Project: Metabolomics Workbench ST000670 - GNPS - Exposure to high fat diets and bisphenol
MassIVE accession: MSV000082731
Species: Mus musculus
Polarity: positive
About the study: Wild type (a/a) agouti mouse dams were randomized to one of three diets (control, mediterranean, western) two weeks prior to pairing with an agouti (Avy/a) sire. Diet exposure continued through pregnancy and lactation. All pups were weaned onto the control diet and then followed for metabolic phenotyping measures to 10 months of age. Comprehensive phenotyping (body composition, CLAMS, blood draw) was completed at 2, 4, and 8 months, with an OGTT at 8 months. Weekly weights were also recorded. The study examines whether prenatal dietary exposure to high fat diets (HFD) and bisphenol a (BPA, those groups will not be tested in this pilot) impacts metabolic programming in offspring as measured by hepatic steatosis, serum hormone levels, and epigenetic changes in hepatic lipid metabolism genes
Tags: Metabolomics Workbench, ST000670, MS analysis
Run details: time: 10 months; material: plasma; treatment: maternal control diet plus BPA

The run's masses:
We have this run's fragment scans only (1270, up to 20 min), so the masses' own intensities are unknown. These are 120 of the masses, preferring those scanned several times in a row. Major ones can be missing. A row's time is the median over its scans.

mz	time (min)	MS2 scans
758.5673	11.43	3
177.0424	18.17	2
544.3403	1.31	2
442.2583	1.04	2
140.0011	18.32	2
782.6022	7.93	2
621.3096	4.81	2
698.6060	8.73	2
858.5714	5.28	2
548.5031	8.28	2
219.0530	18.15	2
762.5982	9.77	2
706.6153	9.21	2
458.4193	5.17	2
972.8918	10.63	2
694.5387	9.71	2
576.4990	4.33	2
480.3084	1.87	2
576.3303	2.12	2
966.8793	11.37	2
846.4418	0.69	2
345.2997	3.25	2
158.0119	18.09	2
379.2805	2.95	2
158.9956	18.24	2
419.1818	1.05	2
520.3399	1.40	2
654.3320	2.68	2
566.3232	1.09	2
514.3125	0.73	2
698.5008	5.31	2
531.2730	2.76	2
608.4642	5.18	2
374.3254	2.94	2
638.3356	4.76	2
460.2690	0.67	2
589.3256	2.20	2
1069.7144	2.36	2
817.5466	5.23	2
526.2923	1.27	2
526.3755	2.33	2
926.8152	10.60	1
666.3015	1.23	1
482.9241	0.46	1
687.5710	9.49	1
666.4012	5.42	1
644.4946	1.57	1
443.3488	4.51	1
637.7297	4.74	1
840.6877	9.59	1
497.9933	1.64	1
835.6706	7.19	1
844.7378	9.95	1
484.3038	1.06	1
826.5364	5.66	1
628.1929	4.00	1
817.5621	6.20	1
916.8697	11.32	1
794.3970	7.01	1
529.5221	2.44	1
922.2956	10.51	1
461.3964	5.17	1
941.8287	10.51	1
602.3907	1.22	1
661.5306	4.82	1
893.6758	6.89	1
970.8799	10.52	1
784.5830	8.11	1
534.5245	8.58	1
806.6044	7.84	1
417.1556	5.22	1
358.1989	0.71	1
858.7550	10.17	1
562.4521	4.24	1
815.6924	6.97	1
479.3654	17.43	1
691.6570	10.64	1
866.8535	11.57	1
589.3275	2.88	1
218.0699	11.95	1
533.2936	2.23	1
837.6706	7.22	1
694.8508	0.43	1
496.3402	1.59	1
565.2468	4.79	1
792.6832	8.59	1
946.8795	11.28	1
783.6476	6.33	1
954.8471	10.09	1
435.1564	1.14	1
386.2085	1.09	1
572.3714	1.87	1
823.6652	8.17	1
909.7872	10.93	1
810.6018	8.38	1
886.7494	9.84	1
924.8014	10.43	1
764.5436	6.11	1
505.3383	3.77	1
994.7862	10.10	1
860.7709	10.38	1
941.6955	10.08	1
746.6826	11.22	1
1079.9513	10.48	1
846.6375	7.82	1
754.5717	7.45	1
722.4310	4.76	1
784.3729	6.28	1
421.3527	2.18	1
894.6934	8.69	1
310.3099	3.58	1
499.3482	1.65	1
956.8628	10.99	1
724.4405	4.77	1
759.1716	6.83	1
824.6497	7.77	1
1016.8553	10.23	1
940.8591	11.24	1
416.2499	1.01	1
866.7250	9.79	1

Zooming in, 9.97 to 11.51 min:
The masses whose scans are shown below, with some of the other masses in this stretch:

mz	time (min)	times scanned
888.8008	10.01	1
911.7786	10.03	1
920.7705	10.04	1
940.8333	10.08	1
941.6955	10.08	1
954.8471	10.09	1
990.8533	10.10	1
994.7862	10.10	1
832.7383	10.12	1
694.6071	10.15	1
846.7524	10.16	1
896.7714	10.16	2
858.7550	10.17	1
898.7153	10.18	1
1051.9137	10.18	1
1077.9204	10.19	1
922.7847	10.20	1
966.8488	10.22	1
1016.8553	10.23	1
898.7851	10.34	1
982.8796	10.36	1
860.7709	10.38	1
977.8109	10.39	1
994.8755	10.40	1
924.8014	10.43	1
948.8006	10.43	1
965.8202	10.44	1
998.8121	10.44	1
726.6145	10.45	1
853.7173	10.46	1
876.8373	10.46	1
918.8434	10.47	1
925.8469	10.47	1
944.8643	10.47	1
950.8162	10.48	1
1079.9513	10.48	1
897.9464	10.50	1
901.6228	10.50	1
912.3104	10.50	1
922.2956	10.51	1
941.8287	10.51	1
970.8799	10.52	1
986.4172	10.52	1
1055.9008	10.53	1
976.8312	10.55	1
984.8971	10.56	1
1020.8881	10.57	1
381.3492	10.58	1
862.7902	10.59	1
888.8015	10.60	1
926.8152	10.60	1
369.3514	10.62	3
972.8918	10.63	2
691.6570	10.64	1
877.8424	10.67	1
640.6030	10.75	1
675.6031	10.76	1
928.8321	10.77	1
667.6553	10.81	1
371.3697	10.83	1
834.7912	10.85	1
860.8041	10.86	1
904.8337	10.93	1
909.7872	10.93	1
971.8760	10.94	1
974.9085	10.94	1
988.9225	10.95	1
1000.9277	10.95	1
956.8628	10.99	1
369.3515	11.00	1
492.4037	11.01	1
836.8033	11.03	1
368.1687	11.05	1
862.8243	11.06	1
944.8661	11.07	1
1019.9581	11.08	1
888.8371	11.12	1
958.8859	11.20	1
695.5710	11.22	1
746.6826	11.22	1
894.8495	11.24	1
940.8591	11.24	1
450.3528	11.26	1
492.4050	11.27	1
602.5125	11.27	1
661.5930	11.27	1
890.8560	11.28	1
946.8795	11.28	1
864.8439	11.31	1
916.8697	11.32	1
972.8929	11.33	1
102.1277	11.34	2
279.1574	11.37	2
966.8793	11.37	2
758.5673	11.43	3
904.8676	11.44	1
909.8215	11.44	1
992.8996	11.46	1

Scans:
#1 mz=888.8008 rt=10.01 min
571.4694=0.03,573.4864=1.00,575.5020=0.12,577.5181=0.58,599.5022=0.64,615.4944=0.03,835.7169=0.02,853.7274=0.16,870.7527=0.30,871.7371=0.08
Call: C56H106NO6+; most likely C56H102O6 as [M+NH4]+. No structure assigned. Confidence 0.97.
Annotated peaks:
- 573.4864 = C37H65O4+
- 575.5020 = C37H67O4+
- 577.5181 = C37H69O4+

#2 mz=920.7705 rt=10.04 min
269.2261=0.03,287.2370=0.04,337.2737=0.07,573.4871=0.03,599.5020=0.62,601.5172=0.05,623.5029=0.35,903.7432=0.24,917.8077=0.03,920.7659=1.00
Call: [M+NH4]+ of TG 56:8, C59H98O6 (rule-based lipid annotation).
Annotated peaks:
- 269.2261 = C20H29+
- 287.2370 = C20H31O+
- 337.2737 = C21H37O3+
- 573.4871 = C37H65O4+
- 599.5020 = C39H67O4+
- 601.5172 = C39H69O4+
- 623.5029 = C41H67O4+
- 903.7432 = C59H99O6+ (NH3 lost)
- 920.7659 = precursor

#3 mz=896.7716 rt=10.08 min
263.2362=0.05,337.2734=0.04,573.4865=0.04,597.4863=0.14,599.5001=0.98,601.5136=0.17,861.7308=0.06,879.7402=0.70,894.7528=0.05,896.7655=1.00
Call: Lipid: TG 54:6 (C57H98O6, [M+NH4]+).
Annotated peaks:
- 263.2362 = C18H31O+
- 337.2734 = C21H37O3+
- 573.4865 = C37H65O4+
- 597.4863 = C39H65O4+
- 599.5001 = C39H67O4+
- 861.7308 = C57H97O5+ (H2O + NH3 lost)
- 879.7402 = C57H99O6+ (NH3 lost)
- 896.7655 = precursor

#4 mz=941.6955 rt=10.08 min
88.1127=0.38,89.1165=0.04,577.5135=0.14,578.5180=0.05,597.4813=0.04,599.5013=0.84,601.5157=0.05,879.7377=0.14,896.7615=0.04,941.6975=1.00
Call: Elutes with scan 2, and together they fit one molecule, C59H98O6, as [M+NH4]+ there and [M+K]+ here. So this ion is probably C59H98KO6+.
Annotated peaks:
- 577.5135 = C39H70K+
- 599.5013 = C39H67O4+
- 601.5157 = C39H69O4+
- 941.6975 = precursor

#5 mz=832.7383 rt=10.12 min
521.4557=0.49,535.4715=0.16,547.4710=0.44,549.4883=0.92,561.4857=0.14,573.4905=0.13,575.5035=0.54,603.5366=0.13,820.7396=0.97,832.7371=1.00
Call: Composition C52H98NO6+; not identified further. Confidence 1.00. Class: Glycerolipids.
Annotated peaks:
- 521.4557 = C33H61O4+
- 535.4715 = C34H63O4+
- 547.4710 = C35H63O4+
- 549.4883 = C35H65O4+
- 561.4857 = C36H65O4+
- 573.4905 = C37H65O4+
- 575.5035 = C37H67O4+
- 603.5366 = C39H71O4+
- 832.7371 = precursor

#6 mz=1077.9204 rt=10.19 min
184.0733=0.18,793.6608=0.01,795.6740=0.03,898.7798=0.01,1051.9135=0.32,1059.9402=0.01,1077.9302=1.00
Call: A weak lead: SM 60:4;O3, C65H125N2O7P, [M+H]+. Confidence 0.51.
Annotated peaks:
- 184.0733 = C5H15NO4P+
- 795.6740 = C47H92N2O5P+
- 1051.9135 = C63H124N2O7P+ (C2H2 lost)
- 1077.9302 = precursor

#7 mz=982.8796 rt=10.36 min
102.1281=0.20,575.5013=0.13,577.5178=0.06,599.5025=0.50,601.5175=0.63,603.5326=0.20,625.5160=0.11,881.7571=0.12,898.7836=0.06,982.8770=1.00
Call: Composition C63H116NO6+; not identified further. Confidence 0.94. Class: Glycerolipids.
Annotated peaks:
- 575.5013 = C37H67O4+
- 577.5178 = C37H69O4+
- 599.5025 = C39H67O4+
- 601.5175 = C39H69O4+
- 603.5326 = C39H71O4+
- 625.5160 = C41H69O4+
- 881.7571 = C57H101O6+
- 898.7836 = C57H104NO6+ (C6H12 lost)
- 982.8770 = precursor

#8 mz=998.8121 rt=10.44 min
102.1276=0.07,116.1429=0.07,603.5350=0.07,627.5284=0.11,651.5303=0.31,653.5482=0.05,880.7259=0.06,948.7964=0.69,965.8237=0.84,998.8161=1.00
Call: Best ion formula, uncertain: C63H109NNaO6+. This ion alone may not settle the call. Confidence 0.89.
Annotated peaks:
- 102.1276 = C6H16N+
- 116.1429 = C7H18N+
- 627.5284 = C39H72NaO4+
- 998.8161 = precursor

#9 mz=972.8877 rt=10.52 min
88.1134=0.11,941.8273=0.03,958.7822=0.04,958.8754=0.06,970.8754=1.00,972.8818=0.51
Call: Best ion formula, uncertain: C62H116NO6+.

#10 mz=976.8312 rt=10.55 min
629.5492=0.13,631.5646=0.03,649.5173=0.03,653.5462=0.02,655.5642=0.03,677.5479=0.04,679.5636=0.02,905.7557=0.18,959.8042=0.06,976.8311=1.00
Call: Lipid: TG 60:8 (C63H106O6, [M+NH4]+).
Annotated peaks:
- 629.5492 = C41H73O4+
- 631.5646 = C41H75O4+
- 649.5173 = C43H69O4+
- 653.5462 = C43H73O4+
- 655.5642 = C43H75O4+
- 677.5479 = C45H73O4+
- 679.5636 = C45H75O4+
- 905.7557 = C59H101O6+ (C4H9N lost)
- 959.8042 = C63H107O6+ (NH3 lost)
- 976.8311 = precursor

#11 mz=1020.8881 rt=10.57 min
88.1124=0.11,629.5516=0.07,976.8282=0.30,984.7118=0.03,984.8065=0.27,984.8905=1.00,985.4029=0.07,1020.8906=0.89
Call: Best ion formula, uncertain: C66H116NO6+. The selected precursor is its M+2 isotope peak.

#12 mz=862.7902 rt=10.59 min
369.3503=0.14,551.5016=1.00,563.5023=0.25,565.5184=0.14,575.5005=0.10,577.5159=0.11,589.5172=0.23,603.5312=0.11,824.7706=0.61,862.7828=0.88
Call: Composition C54H104NO6+; not identified further. Confidence 0.96. Class: Glycerolipids.
Annotated peaks:
- 369.3503 = C27H45+
- 551.5016 = C35H67O4+
- 563.5023 = C36H67O4+
- 565.5184 = C36H69O4+
- 575.5005 = C37H67O4+
- 577.5159 = C37H69O4+
- 589.5172 = C38H69O4+
- 603.5312 = C39H71O4+
- 824.7706 = C51H102NO6+ (C3H2 lost)
- 862.7828 = precursor

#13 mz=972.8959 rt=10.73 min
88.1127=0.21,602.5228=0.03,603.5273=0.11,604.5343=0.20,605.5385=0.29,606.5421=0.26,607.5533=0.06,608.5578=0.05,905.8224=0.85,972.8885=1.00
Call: Best ion formula, uncertain: C62H118NO6+.

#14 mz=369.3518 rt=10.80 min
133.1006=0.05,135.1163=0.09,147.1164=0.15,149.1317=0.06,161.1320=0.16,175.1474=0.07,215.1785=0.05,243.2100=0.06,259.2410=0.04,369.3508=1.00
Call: Composition C27H45+; not identified further. Confidence 1.00. Class: Steroids and steroid derivatives.
Annotated peaks:
- 133.1006 = C10H13+
- 135.1163 = C10H15+
- 147.1164 = C11H15+
- 149.1317 = C11H17+
- 161.1320 = C12H17+
- 175.1474 = C13H19+
- 215.1785 = C16H23+
- 243.2100 = C18H27+
- 259.2410 = C19H31+
- 369.3508 = precursor

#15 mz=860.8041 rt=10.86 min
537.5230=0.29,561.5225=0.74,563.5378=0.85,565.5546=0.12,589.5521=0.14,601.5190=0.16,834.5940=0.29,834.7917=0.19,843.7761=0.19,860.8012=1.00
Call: Composition C55H106NO5+; not identified further. Confidence 0.99. Class: Glycerolipids.
Annotated peaks:
- 537.5230 = C35H69O3+
- 561.5225 = C37H69O3+
- 563.5378 = C37H71O3+
- 565.5546 = C37H73O3+
- 589.5521 = C39H73O3+
- 834.7917 = C53H104NO5+ (C2H2 lost)
- 843.7761 = C55H103O5+ (NH3 lost)
- 860.8012 = precursor

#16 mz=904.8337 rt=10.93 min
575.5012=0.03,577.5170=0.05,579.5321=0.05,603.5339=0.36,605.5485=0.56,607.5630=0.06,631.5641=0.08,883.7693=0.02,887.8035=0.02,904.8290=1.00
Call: triacylglycerol; TG 54:2; C57H106O6; [M+NH4]+.
Annotated peaks:
- 575.5012 = C37H67O4+
- 577.5170 = C37H69O4+
- 579.5321 = C37H71O4+
- 603.5339 = C39H71O4+
- 605.5485 = C39H73O4+
- 607.5630 = C39H75O4+
- 631.5641 = C41H75O4+
- 904.8290 = precursor

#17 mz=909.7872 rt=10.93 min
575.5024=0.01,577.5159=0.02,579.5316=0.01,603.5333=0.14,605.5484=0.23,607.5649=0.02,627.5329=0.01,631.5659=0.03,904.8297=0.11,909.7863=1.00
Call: Elutes with scan 16, and the two masses fit one molecule, C57H106O6, as [M+NH4]+ there and [M+Na]+ here. The ion is then C57H106NaO6+.

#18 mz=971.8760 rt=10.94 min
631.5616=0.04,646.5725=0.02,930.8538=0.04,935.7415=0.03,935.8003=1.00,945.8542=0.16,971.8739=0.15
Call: Best ion formula, uncertain: C61H115N2O6+. This ion alone may not settle the call. Some main peaks are unassigned, so the spectrum may be mixed.

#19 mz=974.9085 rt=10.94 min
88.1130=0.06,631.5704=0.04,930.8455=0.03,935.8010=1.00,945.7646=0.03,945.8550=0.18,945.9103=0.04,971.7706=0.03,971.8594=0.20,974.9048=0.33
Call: Best ion formula, uncertain: C62H120NO6+. A better scan would help confirm this. Some main peaks are unassigned, so the spectrum may be mixed.

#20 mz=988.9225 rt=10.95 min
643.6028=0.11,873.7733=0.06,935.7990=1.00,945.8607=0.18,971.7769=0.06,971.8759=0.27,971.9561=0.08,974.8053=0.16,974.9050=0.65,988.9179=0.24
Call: Best ion formula, uncertain: C63H122NO6+.

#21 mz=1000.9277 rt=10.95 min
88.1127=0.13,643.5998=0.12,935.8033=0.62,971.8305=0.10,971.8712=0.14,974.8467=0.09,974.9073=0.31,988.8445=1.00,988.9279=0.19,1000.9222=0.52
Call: Composition C64H122NO6+; not identified further. A better scan would help confirm this. Some main peaks are unassigned, so the spectrum may be mixed.

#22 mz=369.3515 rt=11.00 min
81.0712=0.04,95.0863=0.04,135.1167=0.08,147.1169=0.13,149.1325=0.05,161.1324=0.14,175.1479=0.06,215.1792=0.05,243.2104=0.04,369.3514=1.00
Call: Composition C27H45+; not identified further. Confidence 1.00. Class: Steroids and steroid derivatives.
Annotated peaks:
- 95.0863 = C7H11+
- 135.1167 = C10H15+
- 147.1169 = C11H15+
- 149.1325 = C11H17+
- 161.1324 = C12H17+
- 175.1479 = C13H19+
- 215.1792 = C16H23+
- 243.2104 = C18H27+
- 369.3514 = precursor

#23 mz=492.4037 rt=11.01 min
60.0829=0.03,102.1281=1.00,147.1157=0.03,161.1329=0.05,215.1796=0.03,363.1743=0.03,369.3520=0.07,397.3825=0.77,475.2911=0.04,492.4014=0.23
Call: Best ion formula, uncertain: C30H54NO4+. A better scan would help confirm this. Confidence 0.67.
Annotated peaks:
- 102.1281 = C6H16N+
- 161.1329 = C12H17+
- 369.3520 = C27H45+
- 397.3825 = C29H49+ (CH5NO4 lost)
- 492.4014 = precursor

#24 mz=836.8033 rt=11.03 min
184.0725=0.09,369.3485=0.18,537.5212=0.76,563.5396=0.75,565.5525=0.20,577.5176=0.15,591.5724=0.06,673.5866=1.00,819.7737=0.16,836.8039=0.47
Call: Composition C53H106NO5+; not identified further. Confidence 0.99. Class: Glycerolipids.
Annotated peaks:
- 369.3485 = C27H45+
- 537.5212 = C35H69O3+
- 563.5396 = C37H71O3+
- 565.5525 = C37H73O3+
- 591.5724 = C39H75O3+
- 819.7737 = C53H103O5+ (NH3 lost)
- 836.8039 = precursor

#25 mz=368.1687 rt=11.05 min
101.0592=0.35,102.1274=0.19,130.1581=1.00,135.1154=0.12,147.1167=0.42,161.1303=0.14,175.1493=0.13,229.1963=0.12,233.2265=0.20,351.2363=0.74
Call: Fragments with one fitting formula: 147.1167 C11H15+, 130.1581 C8H20N+, 102.1274 C6H16N+. Formula: undetermined. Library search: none.

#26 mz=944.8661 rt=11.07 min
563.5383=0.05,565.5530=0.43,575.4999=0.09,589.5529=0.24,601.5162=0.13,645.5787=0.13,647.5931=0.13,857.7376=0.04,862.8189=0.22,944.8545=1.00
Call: Composition C60H114NO6+; not identified further. Confidence 0.99. Class: Glycerolipids.
Annotated peaks:
- 563.5383 = C37H71O3+
- 565.5530 = C37H73O3+
- 575.4999 = C37H67O4+
- 589.5529 = C39H73O3+
- 601.5162 = C39H69O4+
- 645.5787 = C42H77O4+
- 647.5931 = C42H79O4+
- 862.8189 = C55H108NO5+ (C5H6O lost)
- 944.8545 = precursor

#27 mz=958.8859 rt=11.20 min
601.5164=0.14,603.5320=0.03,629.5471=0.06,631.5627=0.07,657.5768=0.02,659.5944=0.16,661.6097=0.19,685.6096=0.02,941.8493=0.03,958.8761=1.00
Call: Best ion formula, uncertain: C61H116NO6+.
Annotated peaks:
- 601.5164 = C39H69O4+
- 603.5320 = C39H71O4+
- 629.5471 = C41H73O4+
- 631.5627 = C41H75O4+
- 657.5768 = C43H77O4+
- 659.5944 = C43H79O4+
- 661.6097 = C43H81O4+
- 685.6096 = C45H81O4+
- 941.8493 = C61H113O6+ (NH3 lost)
- 958.8761 = precursor

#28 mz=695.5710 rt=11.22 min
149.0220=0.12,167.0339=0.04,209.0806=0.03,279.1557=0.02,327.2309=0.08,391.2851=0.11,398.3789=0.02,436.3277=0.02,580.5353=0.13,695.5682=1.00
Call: Best ion formula, uncertain: C47H76NaO2+. A better scan would help confirm this.

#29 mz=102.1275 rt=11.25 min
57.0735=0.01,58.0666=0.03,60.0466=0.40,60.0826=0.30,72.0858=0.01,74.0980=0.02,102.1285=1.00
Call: Best ion formula, uncertain: C6H16N+.

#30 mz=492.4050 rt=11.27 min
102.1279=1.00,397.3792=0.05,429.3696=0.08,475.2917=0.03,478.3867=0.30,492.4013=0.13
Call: Best ion formula, uncertain: C30H54NO4+. Confidence 0.50.
Annotated peaks:
- 102.1279 = C6H16N+
- 429.3696 = C29H49O2+ (CH5NO2 lost)
- 478.3867 = C29H52NO4+ (CH2 lost)
- 492.4013 = precursor

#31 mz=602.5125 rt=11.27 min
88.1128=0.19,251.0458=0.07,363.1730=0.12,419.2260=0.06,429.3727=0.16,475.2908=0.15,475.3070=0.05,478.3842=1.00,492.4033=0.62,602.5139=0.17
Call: Best ion formula, uncertain: C38H68NO4+. A better scan would help confirm this. Some main peaks are unassigned, so the spectrum may be mixed.

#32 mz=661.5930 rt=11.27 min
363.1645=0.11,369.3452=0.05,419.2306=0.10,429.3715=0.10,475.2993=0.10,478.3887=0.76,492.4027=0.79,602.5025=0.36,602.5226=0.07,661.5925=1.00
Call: Best ion formula, uncertain: C44H78NaO2+. This ion alone may not settle the call. Some main peaks are unassigned, so the spectrum may be mixed.

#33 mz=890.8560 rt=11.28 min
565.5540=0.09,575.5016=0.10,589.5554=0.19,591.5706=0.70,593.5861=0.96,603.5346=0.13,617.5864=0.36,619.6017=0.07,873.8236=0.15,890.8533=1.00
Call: Composition C57H112NO5+; not identified further. Confidence 0.99. Class: Glycerolipids.
Annotated peaks:
- 565.5540 = C37H73O3+
- 589.5554 = C39H73O3+
- 591.5706 = C39H75O3+
- 593.5861 = C39H77O3+
- 617.5864 = C41H77O3+
- 619.6017 = C41H79O3+
- 873.8236 = C57H109O5+ (NH3 lost)
- 890.8533 = precursor

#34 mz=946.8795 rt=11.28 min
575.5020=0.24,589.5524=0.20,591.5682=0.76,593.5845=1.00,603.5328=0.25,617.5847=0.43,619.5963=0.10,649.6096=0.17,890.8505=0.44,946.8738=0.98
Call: Composition C60H116NO6+; not identified further. Confidence 0.98. Class: Glycerolipids.
Annotated peaks:
- 575.5020 = C37H67O4+
- 589.5524 = C39H73O3+
- 591.5682 = C39H75O3+
- 593.5845 = C39H77O3+
- 603.5328 = C39H71O4+
- 617.5847 = C41H77O3+
- 649.6096 = C42H81O4+
- 890.8505 = C57H112NO5+ (C3H4O lost)
- 946.8738 = precursor

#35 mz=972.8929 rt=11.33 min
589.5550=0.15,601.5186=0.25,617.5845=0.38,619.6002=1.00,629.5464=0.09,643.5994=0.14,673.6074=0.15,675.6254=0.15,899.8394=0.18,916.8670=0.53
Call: Composition C62H118NO6+; not identified further. Confidence 0.99. Class: Glycerolipids.
Annotated peaks:
- 589.5550 = C39H73O3+
- 601.5186 = C39H69O4+
- 617.5845 = C41H77O3+
- 619.6002 = C41H79O3+
- 629.5464 = C41H73O4+
- 643.5994 = C43H79O3+
- 673.6074 = C44H81O4+
- 675.6254 = C44H83O4+
- 899.8394 = C59H111O5+ (C3H7NO lost)
- 916.8670 = C59H114NO5+ (C3H4O lost)

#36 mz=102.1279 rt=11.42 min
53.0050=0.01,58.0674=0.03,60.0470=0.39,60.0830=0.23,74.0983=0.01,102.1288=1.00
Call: Best ion formula, uncertain: C6H16N+.

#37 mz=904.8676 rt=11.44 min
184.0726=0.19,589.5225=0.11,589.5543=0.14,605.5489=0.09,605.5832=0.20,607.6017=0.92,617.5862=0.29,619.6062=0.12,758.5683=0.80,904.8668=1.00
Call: Best ion formula, uncertain: C58H114NO5+. A better scan would help confirm this. Confidence 0.72.
Annotated peaks:
- 589.5543 = C39H73O3+
- 605.5489 = C39H73O4+
- 605.5832 = C40H77O3+
- 607.6017 = C40H79O3+
- 617.5862 = C41H77O3+
- 904.8668 = precursor

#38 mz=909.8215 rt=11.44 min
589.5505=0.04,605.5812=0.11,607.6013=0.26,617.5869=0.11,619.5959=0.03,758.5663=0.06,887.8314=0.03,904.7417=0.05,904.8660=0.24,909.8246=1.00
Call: Best ion formula, uncertain: C58H110NaO5+.
Annotated peaks:
- 605.5812 = C38H78NaO3+
- 607.6013 = C40H79O3+
- 619.5959 = C39H80NaO3+
- 909.8246 = precursor

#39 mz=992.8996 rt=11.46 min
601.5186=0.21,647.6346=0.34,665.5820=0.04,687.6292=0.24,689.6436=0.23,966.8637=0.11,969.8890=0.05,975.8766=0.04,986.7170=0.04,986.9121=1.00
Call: Best ion formula, uncertain: C65H118NO5+.

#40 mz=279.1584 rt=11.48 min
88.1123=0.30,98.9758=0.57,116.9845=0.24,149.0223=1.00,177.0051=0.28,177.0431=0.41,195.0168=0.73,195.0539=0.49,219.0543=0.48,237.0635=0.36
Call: C16H23O4+; most likely C16H22O4 as [M+H]+. No structure assigned. Some main peaks are unassigned, so the spectrum may be mixed.

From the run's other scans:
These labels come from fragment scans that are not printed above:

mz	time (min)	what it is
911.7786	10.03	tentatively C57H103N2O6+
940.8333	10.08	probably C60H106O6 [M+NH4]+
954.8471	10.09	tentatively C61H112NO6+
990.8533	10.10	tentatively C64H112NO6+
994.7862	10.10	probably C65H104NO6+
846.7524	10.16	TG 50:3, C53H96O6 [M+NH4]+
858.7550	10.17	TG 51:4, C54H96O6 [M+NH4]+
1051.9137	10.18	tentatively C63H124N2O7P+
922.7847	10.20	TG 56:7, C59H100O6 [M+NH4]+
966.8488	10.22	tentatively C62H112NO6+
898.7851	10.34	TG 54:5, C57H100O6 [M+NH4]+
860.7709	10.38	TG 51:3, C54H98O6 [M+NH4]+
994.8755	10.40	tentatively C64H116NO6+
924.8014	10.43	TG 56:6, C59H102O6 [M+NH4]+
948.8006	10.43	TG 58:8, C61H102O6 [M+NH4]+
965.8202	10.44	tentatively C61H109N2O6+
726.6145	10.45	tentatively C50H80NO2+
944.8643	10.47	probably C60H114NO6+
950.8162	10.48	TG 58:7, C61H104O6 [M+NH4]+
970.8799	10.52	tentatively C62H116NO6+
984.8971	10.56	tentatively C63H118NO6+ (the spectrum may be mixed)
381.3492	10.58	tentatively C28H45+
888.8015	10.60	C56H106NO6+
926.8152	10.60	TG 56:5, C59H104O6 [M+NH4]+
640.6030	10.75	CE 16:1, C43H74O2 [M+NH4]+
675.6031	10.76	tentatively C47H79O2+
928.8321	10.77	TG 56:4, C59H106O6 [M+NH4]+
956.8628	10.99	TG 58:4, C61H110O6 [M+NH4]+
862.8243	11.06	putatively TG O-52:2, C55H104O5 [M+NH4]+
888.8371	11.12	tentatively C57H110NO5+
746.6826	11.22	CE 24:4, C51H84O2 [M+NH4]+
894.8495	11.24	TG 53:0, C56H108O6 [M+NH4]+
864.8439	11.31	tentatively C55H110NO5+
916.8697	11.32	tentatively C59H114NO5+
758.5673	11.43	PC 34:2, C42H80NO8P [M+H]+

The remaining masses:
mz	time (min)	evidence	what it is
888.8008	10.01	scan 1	probably C56H102O6 [M+NH4]+
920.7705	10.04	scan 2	TG 56:8, C59H98O6 [M+NH4]+
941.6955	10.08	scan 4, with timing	probably [M+K]+ of the molecule that gives 920.7705 (TG 56:8)
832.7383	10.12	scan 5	C52H98NO6+
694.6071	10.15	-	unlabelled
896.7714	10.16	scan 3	TG 54:6, C57H98O6 [M+NH4]+
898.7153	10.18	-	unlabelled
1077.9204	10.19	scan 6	tentatively SM 60:4;O3, C65H125N2O7P [M+H]+
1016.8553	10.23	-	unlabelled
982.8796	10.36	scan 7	C63H116NO6+
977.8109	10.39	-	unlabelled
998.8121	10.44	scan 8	tentatively C63H109NNaO6+
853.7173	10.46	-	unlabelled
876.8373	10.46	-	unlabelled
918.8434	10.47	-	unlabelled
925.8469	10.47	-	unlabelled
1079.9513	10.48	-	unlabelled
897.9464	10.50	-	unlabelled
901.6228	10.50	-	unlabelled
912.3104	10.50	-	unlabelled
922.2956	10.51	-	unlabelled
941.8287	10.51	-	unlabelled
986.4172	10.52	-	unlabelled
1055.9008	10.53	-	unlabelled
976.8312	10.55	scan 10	TG 60:8, C63H106O6 [M+NH4]+
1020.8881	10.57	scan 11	perhaps an isotope peak of C66H116NO6+
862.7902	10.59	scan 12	C54H104NO6+
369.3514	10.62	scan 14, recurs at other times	C27H45+ (perhaps background, or a peak's tail)
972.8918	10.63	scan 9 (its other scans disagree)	perhaps an isotope peak of C62H116NO6+
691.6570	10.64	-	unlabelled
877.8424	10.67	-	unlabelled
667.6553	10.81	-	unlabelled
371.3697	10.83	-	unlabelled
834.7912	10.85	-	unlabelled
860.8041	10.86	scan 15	C55H106NO5+
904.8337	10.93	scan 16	TG 54:2, C57H106O6 [M+NH4]+
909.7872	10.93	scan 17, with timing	probably [M+Na]+ of the molecule that gives 904.8337 (TG 54:2)
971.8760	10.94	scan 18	tentatively C61H115N2O6+ (the spectrum may be mixed)
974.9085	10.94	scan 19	tentatively C62H120NO6+ (the spectrum may be mixed)
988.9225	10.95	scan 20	tentatively C63H122NO6+
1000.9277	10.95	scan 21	probably C64H122NO6+ (the spectrum may be mixed)
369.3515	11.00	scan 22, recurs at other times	C27H45+ (perhaps background, or a peak's tail)
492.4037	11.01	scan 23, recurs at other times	tentatively C30H54NO4+ (perhaps background, or a peak's tail)
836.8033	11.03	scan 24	C53H106NO5+
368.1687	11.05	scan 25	unlabelled
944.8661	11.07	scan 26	C60H114NO6+
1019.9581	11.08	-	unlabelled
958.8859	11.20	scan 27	tentatively C61H116NO6+
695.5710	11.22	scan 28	tentatively C47H76NaO2+
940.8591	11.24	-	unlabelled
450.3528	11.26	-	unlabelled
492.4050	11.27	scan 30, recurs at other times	tentatively C30H54NO4+ (perhaps background, or a peak's tail)
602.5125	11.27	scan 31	tentatively C38H68NO4+ (the spectrum may be mixed)
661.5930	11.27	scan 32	tentatively C44H78NaO2+ (the spectrum may be mixed)
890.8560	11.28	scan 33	C57H112NO5+
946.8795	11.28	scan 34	C60H116NO6+
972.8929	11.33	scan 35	C62H118NO6+
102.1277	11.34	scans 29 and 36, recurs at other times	tentatively C6H16N+ (perhaps background, or a peak's tail)
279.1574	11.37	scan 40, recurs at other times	probably C16H22O4 [M+H]+ (the spectrum may be mixed) (perhaps background, or a peak's tail)
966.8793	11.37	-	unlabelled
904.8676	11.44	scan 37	tentatively C58H114NO5+
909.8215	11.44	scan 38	tentatively C58H110NaO5+
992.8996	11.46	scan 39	tentatively C65H118NO5+

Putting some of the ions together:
- At 10.04 min, 2 masses probably come from one molecule, TG 56:8 (C59H98O6): 920.7705 [M+NH4]+ and 941.6955 [M+K]+.
- At 10.93 min, 2 masses probably come from one molecule, TG 54:2 (C57H106O6): 904.8337 [M+NH4]+ and 909.7872 [M+Na]+.